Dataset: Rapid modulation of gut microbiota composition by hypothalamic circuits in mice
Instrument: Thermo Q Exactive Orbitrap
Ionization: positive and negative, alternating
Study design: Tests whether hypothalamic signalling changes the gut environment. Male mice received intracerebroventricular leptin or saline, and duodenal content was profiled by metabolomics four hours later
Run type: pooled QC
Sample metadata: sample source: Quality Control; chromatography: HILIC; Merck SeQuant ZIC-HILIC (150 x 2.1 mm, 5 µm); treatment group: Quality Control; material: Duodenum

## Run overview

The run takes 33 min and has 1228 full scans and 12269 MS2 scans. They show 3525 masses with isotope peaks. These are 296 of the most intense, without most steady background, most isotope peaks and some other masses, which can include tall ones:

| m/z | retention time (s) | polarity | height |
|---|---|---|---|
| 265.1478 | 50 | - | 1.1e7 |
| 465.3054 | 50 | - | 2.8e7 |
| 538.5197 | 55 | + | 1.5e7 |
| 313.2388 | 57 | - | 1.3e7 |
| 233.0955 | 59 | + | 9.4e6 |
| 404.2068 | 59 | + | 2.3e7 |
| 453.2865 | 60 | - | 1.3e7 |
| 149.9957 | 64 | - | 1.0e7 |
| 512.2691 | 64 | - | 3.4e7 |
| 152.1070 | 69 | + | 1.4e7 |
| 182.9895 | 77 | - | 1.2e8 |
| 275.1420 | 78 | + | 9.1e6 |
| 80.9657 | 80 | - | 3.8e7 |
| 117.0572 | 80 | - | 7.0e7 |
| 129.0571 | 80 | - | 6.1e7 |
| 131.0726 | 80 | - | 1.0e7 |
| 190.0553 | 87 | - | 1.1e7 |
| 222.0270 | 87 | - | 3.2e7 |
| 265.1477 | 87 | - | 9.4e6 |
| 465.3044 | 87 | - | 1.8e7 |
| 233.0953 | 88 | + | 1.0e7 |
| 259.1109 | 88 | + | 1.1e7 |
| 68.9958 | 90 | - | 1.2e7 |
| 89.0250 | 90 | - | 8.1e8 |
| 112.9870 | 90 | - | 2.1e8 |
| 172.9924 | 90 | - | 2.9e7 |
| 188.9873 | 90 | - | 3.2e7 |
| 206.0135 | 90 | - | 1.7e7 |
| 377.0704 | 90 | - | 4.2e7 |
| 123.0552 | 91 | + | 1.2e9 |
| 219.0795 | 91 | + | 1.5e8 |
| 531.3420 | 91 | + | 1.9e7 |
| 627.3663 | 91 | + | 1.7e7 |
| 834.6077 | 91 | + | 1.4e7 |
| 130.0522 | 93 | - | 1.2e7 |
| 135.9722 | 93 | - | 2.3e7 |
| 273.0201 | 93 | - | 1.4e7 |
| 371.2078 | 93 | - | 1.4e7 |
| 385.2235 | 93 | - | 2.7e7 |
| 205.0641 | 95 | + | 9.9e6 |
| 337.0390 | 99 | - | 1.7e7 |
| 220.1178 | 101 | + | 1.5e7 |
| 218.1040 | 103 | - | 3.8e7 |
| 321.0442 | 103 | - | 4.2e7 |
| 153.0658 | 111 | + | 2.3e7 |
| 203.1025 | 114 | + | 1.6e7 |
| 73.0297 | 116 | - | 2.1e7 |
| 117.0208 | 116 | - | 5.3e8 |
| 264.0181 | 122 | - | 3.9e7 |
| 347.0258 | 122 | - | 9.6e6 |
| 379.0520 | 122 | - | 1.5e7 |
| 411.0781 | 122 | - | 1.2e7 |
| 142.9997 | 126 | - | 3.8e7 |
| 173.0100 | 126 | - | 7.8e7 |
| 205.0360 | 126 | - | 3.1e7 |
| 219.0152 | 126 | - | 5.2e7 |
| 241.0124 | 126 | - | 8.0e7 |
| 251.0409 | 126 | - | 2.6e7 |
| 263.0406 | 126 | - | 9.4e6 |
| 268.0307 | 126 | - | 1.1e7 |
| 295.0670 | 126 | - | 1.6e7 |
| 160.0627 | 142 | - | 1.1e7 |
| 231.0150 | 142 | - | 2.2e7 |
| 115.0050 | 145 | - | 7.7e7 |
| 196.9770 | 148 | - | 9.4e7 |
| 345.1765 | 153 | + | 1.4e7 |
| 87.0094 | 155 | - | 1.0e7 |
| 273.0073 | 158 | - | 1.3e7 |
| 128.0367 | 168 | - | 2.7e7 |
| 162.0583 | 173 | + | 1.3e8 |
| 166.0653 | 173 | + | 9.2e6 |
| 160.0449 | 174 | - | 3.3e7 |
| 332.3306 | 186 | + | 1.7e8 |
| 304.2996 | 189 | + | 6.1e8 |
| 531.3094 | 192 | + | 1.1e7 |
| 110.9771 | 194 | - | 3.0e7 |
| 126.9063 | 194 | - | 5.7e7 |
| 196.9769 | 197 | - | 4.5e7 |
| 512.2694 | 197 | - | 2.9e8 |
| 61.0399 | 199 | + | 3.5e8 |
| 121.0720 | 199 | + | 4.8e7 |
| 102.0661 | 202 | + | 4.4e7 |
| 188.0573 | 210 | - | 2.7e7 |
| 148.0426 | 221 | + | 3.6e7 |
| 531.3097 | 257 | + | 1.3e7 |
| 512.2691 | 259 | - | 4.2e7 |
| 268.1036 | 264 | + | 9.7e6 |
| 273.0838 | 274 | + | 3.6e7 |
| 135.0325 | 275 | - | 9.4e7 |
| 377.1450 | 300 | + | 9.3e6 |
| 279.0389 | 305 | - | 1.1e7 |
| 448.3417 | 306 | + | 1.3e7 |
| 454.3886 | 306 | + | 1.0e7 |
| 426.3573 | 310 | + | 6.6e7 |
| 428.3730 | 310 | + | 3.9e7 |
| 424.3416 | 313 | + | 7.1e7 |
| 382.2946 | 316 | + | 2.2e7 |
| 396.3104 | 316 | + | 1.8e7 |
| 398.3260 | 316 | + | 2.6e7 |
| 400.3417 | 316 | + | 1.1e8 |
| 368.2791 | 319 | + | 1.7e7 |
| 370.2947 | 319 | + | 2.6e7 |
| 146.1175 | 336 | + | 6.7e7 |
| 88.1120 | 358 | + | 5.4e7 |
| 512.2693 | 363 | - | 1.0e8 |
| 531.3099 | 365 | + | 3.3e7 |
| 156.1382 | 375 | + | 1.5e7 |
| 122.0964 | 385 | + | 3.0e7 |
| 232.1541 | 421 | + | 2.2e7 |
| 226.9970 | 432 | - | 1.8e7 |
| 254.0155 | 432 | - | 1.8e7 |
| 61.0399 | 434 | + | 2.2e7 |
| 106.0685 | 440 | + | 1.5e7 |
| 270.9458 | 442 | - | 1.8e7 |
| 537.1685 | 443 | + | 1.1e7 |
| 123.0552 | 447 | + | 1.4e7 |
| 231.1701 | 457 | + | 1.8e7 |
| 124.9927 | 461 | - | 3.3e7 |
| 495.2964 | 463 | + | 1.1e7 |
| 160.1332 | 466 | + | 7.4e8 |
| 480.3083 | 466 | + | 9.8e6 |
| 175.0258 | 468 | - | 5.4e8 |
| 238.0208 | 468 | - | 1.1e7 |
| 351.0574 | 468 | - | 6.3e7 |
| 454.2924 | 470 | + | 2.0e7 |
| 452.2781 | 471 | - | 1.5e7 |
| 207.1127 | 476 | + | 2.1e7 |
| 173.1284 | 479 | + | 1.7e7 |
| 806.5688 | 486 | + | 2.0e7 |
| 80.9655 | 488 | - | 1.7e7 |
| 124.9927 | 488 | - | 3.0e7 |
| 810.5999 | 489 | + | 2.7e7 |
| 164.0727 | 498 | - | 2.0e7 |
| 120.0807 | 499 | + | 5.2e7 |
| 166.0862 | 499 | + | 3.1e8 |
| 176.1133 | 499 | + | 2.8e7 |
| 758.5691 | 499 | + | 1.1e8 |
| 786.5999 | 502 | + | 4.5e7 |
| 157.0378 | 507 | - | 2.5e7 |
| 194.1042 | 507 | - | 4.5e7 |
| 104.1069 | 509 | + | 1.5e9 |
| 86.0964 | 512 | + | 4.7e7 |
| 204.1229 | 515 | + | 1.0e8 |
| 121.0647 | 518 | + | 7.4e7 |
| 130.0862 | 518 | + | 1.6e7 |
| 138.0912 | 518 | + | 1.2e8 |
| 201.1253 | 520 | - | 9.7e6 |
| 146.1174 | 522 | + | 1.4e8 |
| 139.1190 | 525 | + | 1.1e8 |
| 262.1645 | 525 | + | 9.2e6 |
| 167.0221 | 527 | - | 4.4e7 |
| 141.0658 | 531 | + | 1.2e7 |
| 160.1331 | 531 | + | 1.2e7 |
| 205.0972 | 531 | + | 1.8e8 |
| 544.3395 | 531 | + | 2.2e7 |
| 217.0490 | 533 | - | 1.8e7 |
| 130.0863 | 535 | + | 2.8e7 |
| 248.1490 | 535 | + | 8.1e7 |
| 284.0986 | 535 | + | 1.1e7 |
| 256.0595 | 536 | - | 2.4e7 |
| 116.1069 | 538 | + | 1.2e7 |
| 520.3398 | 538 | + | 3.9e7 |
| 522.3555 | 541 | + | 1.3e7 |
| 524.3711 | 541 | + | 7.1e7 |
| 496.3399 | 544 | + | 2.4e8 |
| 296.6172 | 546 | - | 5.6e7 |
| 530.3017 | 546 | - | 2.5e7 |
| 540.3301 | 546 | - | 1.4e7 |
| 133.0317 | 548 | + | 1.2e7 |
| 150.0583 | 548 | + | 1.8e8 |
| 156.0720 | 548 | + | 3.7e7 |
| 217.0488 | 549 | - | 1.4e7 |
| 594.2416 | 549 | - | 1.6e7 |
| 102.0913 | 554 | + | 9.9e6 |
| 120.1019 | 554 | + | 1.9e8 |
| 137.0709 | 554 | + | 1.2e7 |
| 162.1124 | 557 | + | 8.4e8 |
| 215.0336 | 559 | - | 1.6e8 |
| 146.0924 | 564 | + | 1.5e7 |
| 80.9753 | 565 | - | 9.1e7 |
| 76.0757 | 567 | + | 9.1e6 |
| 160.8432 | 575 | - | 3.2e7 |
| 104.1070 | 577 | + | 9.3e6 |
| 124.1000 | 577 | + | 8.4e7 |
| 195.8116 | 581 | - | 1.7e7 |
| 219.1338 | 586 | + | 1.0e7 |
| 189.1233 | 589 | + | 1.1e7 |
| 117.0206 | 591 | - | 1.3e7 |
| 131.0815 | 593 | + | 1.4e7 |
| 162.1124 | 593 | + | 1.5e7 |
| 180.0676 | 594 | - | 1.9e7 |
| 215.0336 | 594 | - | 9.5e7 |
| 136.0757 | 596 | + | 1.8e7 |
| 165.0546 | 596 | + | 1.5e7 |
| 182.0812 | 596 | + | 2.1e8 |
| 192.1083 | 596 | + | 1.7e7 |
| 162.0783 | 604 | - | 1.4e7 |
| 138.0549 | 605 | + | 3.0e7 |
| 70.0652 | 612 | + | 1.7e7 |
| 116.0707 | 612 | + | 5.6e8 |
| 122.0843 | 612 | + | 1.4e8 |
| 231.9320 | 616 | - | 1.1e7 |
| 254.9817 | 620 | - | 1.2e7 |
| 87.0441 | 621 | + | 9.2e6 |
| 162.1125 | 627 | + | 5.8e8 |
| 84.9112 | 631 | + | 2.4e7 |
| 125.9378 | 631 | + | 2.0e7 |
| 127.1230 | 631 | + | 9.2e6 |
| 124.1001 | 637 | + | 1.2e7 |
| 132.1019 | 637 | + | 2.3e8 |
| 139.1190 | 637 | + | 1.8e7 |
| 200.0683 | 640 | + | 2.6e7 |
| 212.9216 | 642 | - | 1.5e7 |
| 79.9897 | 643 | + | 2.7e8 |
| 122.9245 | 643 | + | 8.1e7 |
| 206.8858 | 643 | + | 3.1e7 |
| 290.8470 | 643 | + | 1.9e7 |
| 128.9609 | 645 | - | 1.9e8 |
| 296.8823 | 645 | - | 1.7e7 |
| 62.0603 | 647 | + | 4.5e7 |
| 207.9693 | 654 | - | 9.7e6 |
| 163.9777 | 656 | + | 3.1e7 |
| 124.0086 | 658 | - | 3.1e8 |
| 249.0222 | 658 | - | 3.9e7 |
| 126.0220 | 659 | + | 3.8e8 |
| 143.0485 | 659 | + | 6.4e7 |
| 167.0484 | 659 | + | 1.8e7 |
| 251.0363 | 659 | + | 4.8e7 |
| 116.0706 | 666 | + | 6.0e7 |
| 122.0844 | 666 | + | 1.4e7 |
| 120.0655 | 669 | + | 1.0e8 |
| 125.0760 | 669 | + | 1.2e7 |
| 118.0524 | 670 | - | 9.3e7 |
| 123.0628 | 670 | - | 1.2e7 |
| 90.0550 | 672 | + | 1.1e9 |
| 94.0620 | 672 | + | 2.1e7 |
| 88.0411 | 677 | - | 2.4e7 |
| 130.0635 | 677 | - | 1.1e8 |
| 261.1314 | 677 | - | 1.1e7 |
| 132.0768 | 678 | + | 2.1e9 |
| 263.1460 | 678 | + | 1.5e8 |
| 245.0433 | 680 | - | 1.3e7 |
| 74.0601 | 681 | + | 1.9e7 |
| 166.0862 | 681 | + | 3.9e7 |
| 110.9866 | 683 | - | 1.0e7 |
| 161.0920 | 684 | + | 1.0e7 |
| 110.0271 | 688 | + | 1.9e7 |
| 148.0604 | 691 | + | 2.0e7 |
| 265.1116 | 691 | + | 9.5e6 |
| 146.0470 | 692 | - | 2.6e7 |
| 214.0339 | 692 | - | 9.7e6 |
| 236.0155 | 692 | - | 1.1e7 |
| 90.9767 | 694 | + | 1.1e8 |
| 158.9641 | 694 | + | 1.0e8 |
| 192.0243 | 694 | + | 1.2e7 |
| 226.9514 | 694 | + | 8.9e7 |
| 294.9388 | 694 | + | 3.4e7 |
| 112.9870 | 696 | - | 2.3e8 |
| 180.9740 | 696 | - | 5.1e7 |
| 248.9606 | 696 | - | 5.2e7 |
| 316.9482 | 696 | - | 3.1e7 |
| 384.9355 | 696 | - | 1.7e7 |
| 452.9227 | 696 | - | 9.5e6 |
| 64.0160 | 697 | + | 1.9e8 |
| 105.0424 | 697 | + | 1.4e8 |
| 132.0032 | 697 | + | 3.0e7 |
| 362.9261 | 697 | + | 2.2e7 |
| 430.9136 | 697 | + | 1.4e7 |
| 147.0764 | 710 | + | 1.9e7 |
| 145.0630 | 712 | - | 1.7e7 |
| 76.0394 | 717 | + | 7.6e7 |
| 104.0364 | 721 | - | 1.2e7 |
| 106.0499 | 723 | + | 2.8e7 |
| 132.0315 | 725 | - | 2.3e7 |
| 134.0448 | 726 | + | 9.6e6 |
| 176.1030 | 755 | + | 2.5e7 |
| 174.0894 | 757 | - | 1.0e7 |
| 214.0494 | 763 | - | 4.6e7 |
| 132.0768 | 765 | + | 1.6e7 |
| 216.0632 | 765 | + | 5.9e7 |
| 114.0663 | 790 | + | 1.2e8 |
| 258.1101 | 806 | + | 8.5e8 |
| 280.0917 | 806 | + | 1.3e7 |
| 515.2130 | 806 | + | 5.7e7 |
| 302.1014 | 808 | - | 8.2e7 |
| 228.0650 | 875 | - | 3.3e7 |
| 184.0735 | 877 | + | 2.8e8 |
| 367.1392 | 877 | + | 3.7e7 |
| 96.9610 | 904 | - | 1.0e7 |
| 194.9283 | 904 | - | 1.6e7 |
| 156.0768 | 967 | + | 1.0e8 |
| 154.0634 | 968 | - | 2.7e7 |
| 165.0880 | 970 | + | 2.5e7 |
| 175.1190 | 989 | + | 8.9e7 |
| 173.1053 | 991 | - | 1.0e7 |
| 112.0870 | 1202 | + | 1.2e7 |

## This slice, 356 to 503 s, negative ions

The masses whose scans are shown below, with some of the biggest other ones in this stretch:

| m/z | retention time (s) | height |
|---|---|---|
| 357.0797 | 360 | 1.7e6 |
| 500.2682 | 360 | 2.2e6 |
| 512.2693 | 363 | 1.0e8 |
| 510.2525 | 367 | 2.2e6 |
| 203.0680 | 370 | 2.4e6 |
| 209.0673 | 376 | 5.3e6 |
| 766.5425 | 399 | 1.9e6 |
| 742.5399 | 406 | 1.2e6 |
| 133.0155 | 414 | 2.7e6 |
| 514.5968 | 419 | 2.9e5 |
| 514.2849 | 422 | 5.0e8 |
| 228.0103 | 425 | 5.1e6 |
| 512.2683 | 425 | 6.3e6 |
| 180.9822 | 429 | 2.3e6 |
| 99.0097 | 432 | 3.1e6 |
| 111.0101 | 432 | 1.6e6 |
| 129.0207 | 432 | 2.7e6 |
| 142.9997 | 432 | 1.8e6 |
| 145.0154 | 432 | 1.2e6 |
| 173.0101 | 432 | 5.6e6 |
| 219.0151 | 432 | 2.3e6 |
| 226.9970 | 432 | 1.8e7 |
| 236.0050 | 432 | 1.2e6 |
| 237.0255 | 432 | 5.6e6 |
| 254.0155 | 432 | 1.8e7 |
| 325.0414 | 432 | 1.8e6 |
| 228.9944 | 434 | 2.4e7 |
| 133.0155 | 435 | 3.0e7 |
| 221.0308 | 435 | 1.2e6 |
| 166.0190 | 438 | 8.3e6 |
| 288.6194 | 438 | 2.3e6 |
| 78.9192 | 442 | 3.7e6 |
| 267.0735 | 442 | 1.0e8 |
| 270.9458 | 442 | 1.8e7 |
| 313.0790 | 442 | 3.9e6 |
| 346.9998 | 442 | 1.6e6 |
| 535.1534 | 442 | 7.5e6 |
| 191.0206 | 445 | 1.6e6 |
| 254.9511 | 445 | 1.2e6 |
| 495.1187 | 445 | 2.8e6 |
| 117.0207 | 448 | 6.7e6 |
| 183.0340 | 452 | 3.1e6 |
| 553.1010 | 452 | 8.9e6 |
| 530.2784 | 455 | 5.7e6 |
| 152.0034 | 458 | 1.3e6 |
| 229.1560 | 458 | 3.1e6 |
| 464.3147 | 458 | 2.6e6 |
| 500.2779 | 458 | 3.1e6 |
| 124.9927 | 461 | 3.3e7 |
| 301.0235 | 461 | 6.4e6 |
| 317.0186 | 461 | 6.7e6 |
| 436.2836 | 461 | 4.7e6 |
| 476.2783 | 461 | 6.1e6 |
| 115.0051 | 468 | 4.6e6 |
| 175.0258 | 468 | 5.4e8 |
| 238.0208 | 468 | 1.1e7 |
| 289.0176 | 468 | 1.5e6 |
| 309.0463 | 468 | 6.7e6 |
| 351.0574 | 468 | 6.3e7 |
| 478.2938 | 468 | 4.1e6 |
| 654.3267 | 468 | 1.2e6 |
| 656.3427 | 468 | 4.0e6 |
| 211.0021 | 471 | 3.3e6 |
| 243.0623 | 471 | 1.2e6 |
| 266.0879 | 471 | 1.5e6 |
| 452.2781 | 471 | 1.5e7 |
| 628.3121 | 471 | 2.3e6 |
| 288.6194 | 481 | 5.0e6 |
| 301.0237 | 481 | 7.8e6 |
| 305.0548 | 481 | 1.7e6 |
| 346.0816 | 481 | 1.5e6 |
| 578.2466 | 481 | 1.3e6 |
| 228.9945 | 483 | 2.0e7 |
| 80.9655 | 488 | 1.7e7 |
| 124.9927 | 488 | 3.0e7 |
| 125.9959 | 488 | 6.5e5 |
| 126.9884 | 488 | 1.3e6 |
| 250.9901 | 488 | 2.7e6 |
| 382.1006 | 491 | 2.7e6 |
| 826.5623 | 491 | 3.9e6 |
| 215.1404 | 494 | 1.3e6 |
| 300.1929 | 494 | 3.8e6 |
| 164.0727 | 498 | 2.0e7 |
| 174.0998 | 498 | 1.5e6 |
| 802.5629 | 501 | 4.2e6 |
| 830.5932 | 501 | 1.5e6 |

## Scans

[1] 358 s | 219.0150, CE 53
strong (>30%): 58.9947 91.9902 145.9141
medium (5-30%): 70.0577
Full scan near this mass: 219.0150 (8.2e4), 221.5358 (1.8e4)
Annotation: Best ion formula, uncertain: C7H7O8-. Another ion of the same compound would help confirm this.

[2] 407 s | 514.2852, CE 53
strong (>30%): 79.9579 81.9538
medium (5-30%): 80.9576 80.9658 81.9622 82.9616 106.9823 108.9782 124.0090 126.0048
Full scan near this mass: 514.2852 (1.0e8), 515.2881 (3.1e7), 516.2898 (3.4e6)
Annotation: Likely Taurocholic acid, CC(CCC(=O)NCCS(=O)(=O)O)C1CCC2C3C(O)CC4CC(O)CCC4(C)C3CC(O)C12C or a close isomer (C26H45NO7S, [M-H]-). Much of the strong signal is not assigned to this ion.

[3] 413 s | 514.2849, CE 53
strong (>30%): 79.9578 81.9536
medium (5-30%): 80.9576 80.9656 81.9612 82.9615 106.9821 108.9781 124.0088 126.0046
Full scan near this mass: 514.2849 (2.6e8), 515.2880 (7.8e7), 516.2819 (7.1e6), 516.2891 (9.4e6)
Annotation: Likely Taurocholic acid, CC(CCC(=O)NCCS(=O)(=O)O)C1CCC2C3C(O)CC4CC(O)CCC4(C)C3CC(O)C12C or a close isomer (C26H45NO7S, [M-H]-).

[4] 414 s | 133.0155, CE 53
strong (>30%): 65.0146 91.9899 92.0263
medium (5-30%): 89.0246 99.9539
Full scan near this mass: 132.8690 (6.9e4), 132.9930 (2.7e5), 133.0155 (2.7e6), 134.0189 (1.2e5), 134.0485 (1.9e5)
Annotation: Best ion formula, uncertain: C5HN4O-. A better scan would help confirm this. Much of the strong signal is not assigned to this ion.

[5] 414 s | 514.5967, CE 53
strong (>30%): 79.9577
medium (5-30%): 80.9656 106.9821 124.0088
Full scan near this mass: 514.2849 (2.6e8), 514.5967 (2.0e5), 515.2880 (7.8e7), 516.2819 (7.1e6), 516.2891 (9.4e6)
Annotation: Reads as inorganic or metal-containing ion. The spectrum may be mixed.

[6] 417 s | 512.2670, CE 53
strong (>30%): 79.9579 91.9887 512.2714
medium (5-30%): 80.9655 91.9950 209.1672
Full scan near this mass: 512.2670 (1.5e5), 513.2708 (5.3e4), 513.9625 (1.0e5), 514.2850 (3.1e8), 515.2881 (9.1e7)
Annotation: Best ion formula, uncertain: C26H42NO7S-. A better scan would help confirm this.
Fragment ions:
- 512.2714 = C26H42NO7S- (precursor)
- 80.9655 = HO3S-

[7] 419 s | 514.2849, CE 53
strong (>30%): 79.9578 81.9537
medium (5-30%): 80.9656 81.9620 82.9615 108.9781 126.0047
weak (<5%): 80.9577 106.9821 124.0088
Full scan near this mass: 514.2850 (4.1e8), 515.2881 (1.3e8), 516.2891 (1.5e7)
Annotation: Best ion formula, uncertain: C26H44NO7S-. Much of the strong signal is not assigned to this ion.

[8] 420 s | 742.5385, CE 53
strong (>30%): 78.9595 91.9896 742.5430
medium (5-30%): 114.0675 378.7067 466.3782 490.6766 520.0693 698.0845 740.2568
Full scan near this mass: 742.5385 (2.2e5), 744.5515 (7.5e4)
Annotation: Best ion formula, uncertain: C41H77NO8P-. A better scan would help confirm this.

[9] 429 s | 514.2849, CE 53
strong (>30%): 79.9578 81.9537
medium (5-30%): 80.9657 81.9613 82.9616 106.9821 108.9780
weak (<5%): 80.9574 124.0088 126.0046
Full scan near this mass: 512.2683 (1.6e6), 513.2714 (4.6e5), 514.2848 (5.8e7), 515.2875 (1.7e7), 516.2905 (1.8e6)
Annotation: Likely Taurocholic acid, CC(CCC(=O)NCCS(=O)(=O)O)C1CCC2C3C(O)CC4CC(O)CCC4(C)C3CC(O)C12C or a close isomer (C26H45NO7S, [M-H]-).

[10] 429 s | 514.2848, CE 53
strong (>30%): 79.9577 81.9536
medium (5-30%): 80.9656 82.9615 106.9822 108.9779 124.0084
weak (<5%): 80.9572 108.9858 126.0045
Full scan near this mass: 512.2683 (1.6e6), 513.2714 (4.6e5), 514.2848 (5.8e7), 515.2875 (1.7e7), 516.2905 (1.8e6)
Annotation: Likely formula C26H45NO7S ([M-H]-, ion C26H44NO7S-). Likely class: Steroids and steroid derivatives.
Fragment ions:
- 126.0045 = CH4NO6-
- 124.0084 = C2H6NO3S-
- 80.9656 = HO3S-
Ranked candidates for C26H45NO7S [M-H]-:
- taurohyocholic acid, CC(CCC(=O)NCCS(=O)(=O)O)C1CCC2C3C(O)C(O)C4CC(O)CCC4(C)C3CCC12C (7%)
- Taurocholic acid, CC(CCC(=O)NCCS(=O)(=O)O)C1CCC2C3C(O)CC4CC(O)CCC4(C)C3CC(O)C12C (6%)
- CC(CCC(=O)NCCS(=O)(=O)O)C1CCC2C3(O)CCC4CC(O)CCC4(C)C3CC(O)C12C (4%)
- other (83%)

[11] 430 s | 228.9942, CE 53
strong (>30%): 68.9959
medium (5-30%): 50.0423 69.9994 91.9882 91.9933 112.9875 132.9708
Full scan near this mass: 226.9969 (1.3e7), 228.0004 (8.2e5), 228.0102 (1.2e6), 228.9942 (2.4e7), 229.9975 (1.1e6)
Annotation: Ion formula C4H3F6O4-; adduct and structure open. Likely class: Organooxygen compounds. A better scan would help confirm this.
Fragment ions:
- 68.9959 = CF3-

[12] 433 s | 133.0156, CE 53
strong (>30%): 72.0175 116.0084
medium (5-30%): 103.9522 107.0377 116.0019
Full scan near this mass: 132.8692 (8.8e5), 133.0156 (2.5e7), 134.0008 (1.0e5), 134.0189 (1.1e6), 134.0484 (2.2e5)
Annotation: Best ion formula, uncertain: C5HN4O-. A better scan would help confirm this. Much of the strong signal is not assigned to this ion.

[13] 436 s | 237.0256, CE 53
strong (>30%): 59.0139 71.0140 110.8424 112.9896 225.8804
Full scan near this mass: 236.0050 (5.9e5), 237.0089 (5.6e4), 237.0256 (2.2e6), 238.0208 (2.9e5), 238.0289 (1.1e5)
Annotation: Best ion formula, uncertain: C7H9O9-. Another ion of the same compound would help confirm this. Much of the strong signal is not assigned to this ion.

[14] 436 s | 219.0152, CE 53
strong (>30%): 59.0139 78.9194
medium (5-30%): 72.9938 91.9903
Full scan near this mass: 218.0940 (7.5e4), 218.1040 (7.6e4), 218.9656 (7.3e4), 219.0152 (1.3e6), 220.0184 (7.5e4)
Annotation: Ion formula C7H7O8-; adduct and structure open. Another ion of the same compound would help confirm this.
Fragment ions:
- 72.9938 = C2HO3-
- 59.0139 = C2H3O2-

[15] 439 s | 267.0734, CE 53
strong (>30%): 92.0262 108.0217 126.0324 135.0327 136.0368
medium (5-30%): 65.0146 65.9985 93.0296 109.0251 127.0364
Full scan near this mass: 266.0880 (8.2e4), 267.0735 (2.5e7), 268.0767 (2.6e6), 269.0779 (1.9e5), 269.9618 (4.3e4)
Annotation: Likely Inosine, O=c1nc[nH]c2c1ncn2C1OC(CO)C(O)C1O (C10H12N4O5, [M-H]-). Likely class: Purine nucleosides.
Fragment ions:
- 135.0327 = C7H5NO2-•
- 126.0324 = C6H6O3-•
- 108.0217 = C6H4O2-•
- 92.0262 = C4H2N3-
- 65.9985 = C3NO-
- 65.0146 = C3HN2-
Ranked candidates for C10H12N4O5 [M-H]-:
- Inosine, O=c1nc[nH]c2c1ncn2C1OC(CO)C(O)C1O (72%)
- 2-(hydroxymethyl)-5-(7H-purin-6-yloxy)oxolane-3,4-diol, OCC1OC(Oc2ncnc3nc[nH]c23)C(O)C1O (4%)
- other (24%)

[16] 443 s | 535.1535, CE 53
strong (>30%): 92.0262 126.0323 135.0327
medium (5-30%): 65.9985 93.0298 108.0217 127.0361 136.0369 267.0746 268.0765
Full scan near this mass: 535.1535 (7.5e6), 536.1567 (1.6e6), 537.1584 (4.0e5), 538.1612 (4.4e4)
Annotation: Elutes with scan 15, and the two masses fit one molecule, C10H12N4O5, as [M-H]- there and [2M-H]- here. The ion is then C20H23N8O10-.
Fragment ions:
- 135.0327 = C7H5NO2-•
- 126.0323 = C6H6O3-•
- 108.0217 = C6H4O2-•
- 92.0262 = C4H2N3-
- 65.9985 = C3NO-

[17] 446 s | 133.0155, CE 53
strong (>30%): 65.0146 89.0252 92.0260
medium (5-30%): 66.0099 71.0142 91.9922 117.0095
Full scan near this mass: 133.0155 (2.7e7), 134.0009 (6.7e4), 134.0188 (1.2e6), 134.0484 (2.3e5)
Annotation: Best ion formula, uncertain: C5HN4O-. Much of the strong signal is not assigned to this ion.

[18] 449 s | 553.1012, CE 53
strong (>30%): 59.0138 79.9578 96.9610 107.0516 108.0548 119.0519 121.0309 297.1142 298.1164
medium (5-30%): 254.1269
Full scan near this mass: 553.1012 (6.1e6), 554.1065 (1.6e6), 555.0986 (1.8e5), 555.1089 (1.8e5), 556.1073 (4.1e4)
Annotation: Best ion formula, uncertain: C24H25O13S-.

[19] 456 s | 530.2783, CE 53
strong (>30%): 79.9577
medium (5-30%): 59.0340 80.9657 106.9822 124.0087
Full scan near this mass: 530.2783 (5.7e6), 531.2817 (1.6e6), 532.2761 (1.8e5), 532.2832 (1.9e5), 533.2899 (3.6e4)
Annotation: Likely formula C26H45NO8S ([M-H]-, ion C26H44NO8S-). Likely class: Steroids and steroid derivatives.
Fragment ions:
- 80.9657 = HO3S-

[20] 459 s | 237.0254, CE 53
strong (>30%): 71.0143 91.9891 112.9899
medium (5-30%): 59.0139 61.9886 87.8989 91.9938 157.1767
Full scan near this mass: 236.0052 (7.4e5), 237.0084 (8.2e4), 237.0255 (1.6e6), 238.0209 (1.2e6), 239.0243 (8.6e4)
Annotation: Best ion formula, uncertain: C7H9O9-. Another ion of the same compound would help confirm this. Much of the strong signal is not assigned to this ion.

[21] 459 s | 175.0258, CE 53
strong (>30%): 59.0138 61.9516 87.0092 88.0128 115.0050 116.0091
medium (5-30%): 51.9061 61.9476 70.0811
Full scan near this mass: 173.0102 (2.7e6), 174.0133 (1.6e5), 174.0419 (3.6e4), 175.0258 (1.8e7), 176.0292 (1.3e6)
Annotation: Best ion formula, uncertain: C6H7O6-. Much of the strong signal is not assigned to this ion.

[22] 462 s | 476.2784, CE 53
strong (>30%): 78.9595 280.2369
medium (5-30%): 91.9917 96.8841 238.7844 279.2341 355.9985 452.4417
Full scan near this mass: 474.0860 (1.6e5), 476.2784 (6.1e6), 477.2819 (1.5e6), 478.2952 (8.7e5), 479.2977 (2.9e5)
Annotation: Likely the lipid LPE 18:2 (C23H44NO7P, [M-H]-). A better scan would help confirm this.
Fragment ions:
- 279.2341 = C18H31O2-
- 78.9595 = O3P-

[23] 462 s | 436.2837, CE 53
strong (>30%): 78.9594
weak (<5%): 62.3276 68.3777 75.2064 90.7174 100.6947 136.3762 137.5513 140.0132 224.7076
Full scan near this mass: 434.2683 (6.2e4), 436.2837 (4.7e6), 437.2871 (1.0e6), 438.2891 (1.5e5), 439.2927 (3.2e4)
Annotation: Best ion formula, uncertain: C21H43NO6P-. A better scan would help confirm this.
Fragment ions:
- 78.9594 = O3P-

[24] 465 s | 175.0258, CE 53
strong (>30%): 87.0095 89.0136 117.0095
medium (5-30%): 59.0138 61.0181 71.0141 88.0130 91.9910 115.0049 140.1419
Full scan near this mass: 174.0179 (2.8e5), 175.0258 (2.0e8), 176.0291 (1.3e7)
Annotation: Best ion formula, uncertain: C6H7O6-.

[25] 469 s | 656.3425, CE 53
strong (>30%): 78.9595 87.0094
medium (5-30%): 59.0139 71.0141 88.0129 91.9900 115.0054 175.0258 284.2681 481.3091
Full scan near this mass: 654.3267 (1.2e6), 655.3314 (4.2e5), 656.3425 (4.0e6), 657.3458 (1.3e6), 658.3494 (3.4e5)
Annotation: Low-mass fragments fit 71.0141 C3H3O2-, 59.0139 C2H3O2-.

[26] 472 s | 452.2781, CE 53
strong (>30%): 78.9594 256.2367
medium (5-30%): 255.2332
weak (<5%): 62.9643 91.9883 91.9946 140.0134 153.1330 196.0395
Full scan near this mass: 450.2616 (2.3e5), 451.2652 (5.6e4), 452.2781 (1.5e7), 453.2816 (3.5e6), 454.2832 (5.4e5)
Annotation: Likely the lipid PE O-16:0 (C21H44NO7P, [M-H]-).
Fragment ions:
- 255.2332 = C16H31O2-
- 78.9594 = O3P-

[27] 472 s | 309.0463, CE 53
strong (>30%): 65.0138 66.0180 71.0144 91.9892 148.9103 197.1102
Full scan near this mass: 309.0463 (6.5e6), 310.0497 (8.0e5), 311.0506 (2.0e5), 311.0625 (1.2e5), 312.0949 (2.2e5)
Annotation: Best ion formula, uncertain: C10H13O11-. A better scan would help confirm this. Much of the strong signal is not assigned to this ion.

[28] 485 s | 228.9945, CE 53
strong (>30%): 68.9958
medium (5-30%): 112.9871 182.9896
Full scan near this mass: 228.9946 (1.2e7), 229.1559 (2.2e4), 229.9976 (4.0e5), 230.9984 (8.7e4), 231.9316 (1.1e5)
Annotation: Best ion formula, uncertain: C4H3F6O4-.
Fragment ions:
- 182.9896 = C3HF6O2- loss of CH2O2
- 68.9958 = CF3-

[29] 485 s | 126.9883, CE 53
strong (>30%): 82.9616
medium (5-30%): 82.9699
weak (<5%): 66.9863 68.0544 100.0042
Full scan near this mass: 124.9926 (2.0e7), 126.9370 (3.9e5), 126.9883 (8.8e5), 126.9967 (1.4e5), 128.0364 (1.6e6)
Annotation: Reads as inorganic or metal-containing ion.

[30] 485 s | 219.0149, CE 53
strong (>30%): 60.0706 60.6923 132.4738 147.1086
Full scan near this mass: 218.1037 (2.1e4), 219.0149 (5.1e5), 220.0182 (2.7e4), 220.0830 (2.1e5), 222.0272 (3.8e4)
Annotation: Best ion formula, uncertain: C7H7O8-. A better scan would help confirm this. Much of the strong signal is not assigned to this ion.

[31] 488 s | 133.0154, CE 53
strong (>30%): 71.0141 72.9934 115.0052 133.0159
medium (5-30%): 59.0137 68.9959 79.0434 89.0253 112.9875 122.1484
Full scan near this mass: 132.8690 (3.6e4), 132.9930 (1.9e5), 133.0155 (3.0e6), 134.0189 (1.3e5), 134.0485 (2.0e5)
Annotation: Best ion formula, uncertain: C5HN4O-. A better scan would help confirm this. Much of the strong signal is not assigned to this ion.

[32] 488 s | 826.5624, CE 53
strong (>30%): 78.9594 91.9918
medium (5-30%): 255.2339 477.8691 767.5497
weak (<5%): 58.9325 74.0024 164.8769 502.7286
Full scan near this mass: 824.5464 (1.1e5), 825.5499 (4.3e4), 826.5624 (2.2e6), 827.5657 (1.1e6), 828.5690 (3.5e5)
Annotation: Best ion formula, uncertain: C45H81NO10P-. A better scan would help confirm this.
Fragment ions:
- 767.5497 = C43H78NO8P-•
- 255.2339 = C16H31O2-
- 78.9594 = O3P-

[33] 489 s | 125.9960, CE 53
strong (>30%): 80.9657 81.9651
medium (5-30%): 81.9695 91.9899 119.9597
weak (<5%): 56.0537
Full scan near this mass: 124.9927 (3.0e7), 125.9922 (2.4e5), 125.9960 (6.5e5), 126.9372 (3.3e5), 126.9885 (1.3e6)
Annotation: Reads as inorganic or metal-containing ion.

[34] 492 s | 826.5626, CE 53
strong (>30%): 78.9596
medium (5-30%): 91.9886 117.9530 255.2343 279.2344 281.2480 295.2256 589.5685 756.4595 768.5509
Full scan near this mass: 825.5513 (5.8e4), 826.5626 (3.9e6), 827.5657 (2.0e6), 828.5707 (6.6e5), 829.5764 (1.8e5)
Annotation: Best ion formula, uncertain: C45H81NO10P-. A better scan would help confirm this.
Fragment ions:
- 281.2480 = C18H33O2-
- 78.9596 = O3P-

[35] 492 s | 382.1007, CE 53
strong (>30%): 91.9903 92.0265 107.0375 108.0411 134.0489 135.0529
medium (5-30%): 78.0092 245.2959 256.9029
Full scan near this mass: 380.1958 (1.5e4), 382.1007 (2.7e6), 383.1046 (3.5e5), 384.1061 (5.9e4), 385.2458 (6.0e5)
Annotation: Best ion formula, uncertain: C14H16N5O8-.
Fragment ions:
- 134.0489 = C7H6N2O-•
- 107.0375 = C6H5NO-•
- 92.0265 = C6H4O-•
- 78.0092 = C3N3-

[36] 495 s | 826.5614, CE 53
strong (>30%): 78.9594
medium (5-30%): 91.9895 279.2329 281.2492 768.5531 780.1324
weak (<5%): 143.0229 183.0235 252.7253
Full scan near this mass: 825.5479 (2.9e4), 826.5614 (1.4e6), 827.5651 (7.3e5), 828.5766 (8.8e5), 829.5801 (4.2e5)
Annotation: Best ion formula, uncertain: C45H81NO10P-. A better scan would help confirm this.
Fragment ions:
- 281.2492 = C18H33O2-
- 279.2329 = C18H31O2-
- 78.9594 = O3P-

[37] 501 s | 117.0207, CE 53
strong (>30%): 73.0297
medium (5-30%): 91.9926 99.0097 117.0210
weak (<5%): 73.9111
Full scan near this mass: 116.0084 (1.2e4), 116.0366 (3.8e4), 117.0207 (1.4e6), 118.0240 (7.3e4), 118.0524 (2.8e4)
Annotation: Best ion formula, uncertain: C5HN4-. Another ion of the same compound would help confirm this.

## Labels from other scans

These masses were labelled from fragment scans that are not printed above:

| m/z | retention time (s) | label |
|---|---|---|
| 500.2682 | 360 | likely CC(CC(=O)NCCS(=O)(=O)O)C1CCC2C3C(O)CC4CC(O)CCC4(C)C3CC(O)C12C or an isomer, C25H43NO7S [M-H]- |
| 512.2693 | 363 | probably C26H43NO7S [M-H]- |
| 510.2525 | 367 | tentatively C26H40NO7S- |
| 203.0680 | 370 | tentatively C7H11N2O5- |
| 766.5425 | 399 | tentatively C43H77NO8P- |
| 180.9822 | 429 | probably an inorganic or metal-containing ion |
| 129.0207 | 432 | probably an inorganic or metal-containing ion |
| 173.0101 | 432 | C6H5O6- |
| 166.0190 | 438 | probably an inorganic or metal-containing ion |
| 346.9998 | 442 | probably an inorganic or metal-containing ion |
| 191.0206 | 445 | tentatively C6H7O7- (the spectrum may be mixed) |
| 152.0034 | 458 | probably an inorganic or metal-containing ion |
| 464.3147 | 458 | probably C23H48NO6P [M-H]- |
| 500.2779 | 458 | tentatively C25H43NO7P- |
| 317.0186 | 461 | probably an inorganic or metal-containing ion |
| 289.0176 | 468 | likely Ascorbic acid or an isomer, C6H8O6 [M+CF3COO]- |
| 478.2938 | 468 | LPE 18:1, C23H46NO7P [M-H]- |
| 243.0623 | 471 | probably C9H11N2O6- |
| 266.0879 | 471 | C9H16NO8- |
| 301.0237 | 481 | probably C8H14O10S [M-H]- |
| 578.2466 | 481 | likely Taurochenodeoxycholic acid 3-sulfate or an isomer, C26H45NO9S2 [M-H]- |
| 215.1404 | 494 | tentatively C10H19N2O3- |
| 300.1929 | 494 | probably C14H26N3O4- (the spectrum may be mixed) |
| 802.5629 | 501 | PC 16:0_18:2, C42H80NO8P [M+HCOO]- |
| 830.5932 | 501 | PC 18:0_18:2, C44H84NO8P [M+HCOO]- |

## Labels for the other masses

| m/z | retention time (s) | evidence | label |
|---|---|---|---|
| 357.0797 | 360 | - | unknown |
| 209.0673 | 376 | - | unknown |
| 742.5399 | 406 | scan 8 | tentatively C41H77NO8P- |
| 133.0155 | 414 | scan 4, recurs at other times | tentatively C5HN4O- (the spectrum may be mixed) (perhaps background, or a peak's tail) |
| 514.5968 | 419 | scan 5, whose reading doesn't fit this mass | unknown |
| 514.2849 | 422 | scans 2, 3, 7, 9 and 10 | likely Taurocholic acid or an isomer, C26H45NO7S [M-H]- (the spectrum may be mixed) |
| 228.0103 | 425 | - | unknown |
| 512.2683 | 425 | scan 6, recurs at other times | tentatively C26H42NO7S- (perhaps background, or a peak's tail) |
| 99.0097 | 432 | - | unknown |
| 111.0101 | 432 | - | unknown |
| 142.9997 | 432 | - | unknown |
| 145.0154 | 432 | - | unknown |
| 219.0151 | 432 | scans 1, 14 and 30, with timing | probably [M+HCOO]- of the molecule that gives 173.0101 (C6H6O6) |
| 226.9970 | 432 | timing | probably [M+Cl]- of the molecule that gives 237.0255 (tentatively C6H8O7) |
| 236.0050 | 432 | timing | probably [M+NO3]- of the molecule that gives 173.0101 (C6H6O6) |
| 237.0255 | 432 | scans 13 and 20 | tentatively C7H9O9- (the spectrum may be mixed), which with 226.9970 and 254.0155 fits [M+HCOO]- of C6H8O7 |
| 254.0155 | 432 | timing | probably [M+NO3]- of the molecule that gives 237.0255 (tentatively C6H8O7) |
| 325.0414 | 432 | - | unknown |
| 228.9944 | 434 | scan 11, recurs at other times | probably C4H3F6O4- (perhaps background, or a peak's tail) |
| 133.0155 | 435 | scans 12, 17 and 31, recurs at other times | tentatively C5HN4O- (the spectrum may be mixed) (perhaps background, or a peak's tail) |
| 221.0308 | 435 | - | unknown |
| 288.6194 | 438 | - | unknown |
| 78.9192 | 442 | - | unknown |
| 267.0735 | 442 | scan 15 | likely Inosine, C10H12N4O5 [M-H]- |
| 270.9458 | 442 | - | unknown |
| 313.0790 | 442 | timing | probably [M+HCOO]- of the molecule that gives 267.0735 (likely Inosine) |
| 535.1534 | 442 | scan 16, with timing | probably [2M-H]- of the molecule that gives 267.0735 (likely Inosine) |
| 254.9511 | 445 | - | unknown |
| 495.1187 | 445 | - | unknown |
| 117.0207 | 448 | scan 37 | tentatively C5HN4- |
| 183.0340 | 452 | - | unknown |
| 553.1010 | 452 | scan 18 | tentatively C24H25O13S- |
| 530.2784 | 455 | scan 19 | probably C26H45NO8S [M-H]- |
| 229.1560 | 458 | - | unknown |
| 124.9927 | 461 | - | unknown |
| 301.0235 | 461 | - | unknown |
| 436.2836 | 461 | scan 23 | tentatively C21H43NO6P- |
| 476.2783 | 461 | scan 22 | likely LPE 18:2, C23H44NO7P [M-H]- |
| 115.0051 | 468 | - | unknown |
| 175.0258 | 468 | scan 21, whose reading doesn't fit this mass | unknown |
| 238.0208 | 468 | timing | probably [M+NO3]- of the molecule that gives 289.0176 (likely Ascorbic acid or an isomer) |
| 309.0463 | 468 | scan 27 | tentatively C10H13O11- (the spectrum may be mixed) |
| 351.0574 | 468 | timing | probably [2M-H]- of the molecule that gives 289.0176 (likely Ascorbic acid or an isomer) |
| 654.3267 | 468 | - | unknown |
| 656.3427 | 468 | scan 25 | unknown |
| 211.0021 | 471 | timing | probably [M+Cl]- of the molecule that gives 289.0176 (likely Ascorbic acid or an isomer) |
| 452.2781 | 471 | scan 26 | likely PE O-16:0, C21H44NO7P [M-H]- |
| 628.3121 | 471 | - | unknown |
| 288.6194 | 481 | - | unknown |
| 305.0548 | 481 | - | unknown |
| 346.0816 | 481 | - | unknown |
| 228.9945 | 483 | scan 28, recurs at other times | tentatively C4H3F6O4- (perhaps background, or a peak's tail) |
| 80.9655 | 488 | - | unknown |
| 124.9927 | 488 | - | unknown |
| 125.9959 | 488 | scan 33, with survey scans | probably an isotope peak of 124.9927 |
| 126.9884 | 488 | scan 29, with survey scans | probably an isotope peak of 124.9927 |
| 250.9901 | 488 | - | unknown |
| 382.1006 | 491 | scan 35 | tentatively C14H16N5O8- |
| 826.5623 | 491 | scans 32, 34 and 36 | tentatively C45H81NO10P- |
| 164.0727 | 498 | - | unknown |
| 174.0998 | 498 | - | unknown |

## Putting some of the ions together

- At 432 s, 3 masses probably come from one molecule, C6H8O7: 237.0255 [M+HCOO]-, 226.9970 [M+Cl]- and 254.0155 [M+NO3]-.
- At 432 s, 3 masses probably come from one molecule, C6H6O6: 173.0101 [M-H]-, 219.0151 [M+HCOO]- and 236.0050 [M+NO3]-.
- At 442 s, 3 masses probably come from one molecule, likely Inosine (C10H12N4O5): 267.0735 [M-H]-, 313.0790 [M+HCOO]- and 535.1534 [2M-H]-.
- At 468 s, 4 masses probably come from one molecule, likely Ascorbic acid or an isomer (C6H8O6): 289.0176 [M+CF3COO]-, 211.0021 [M+Cl]-, 238.0208 [M+NO3]- and 351.0574 [2M-H]-.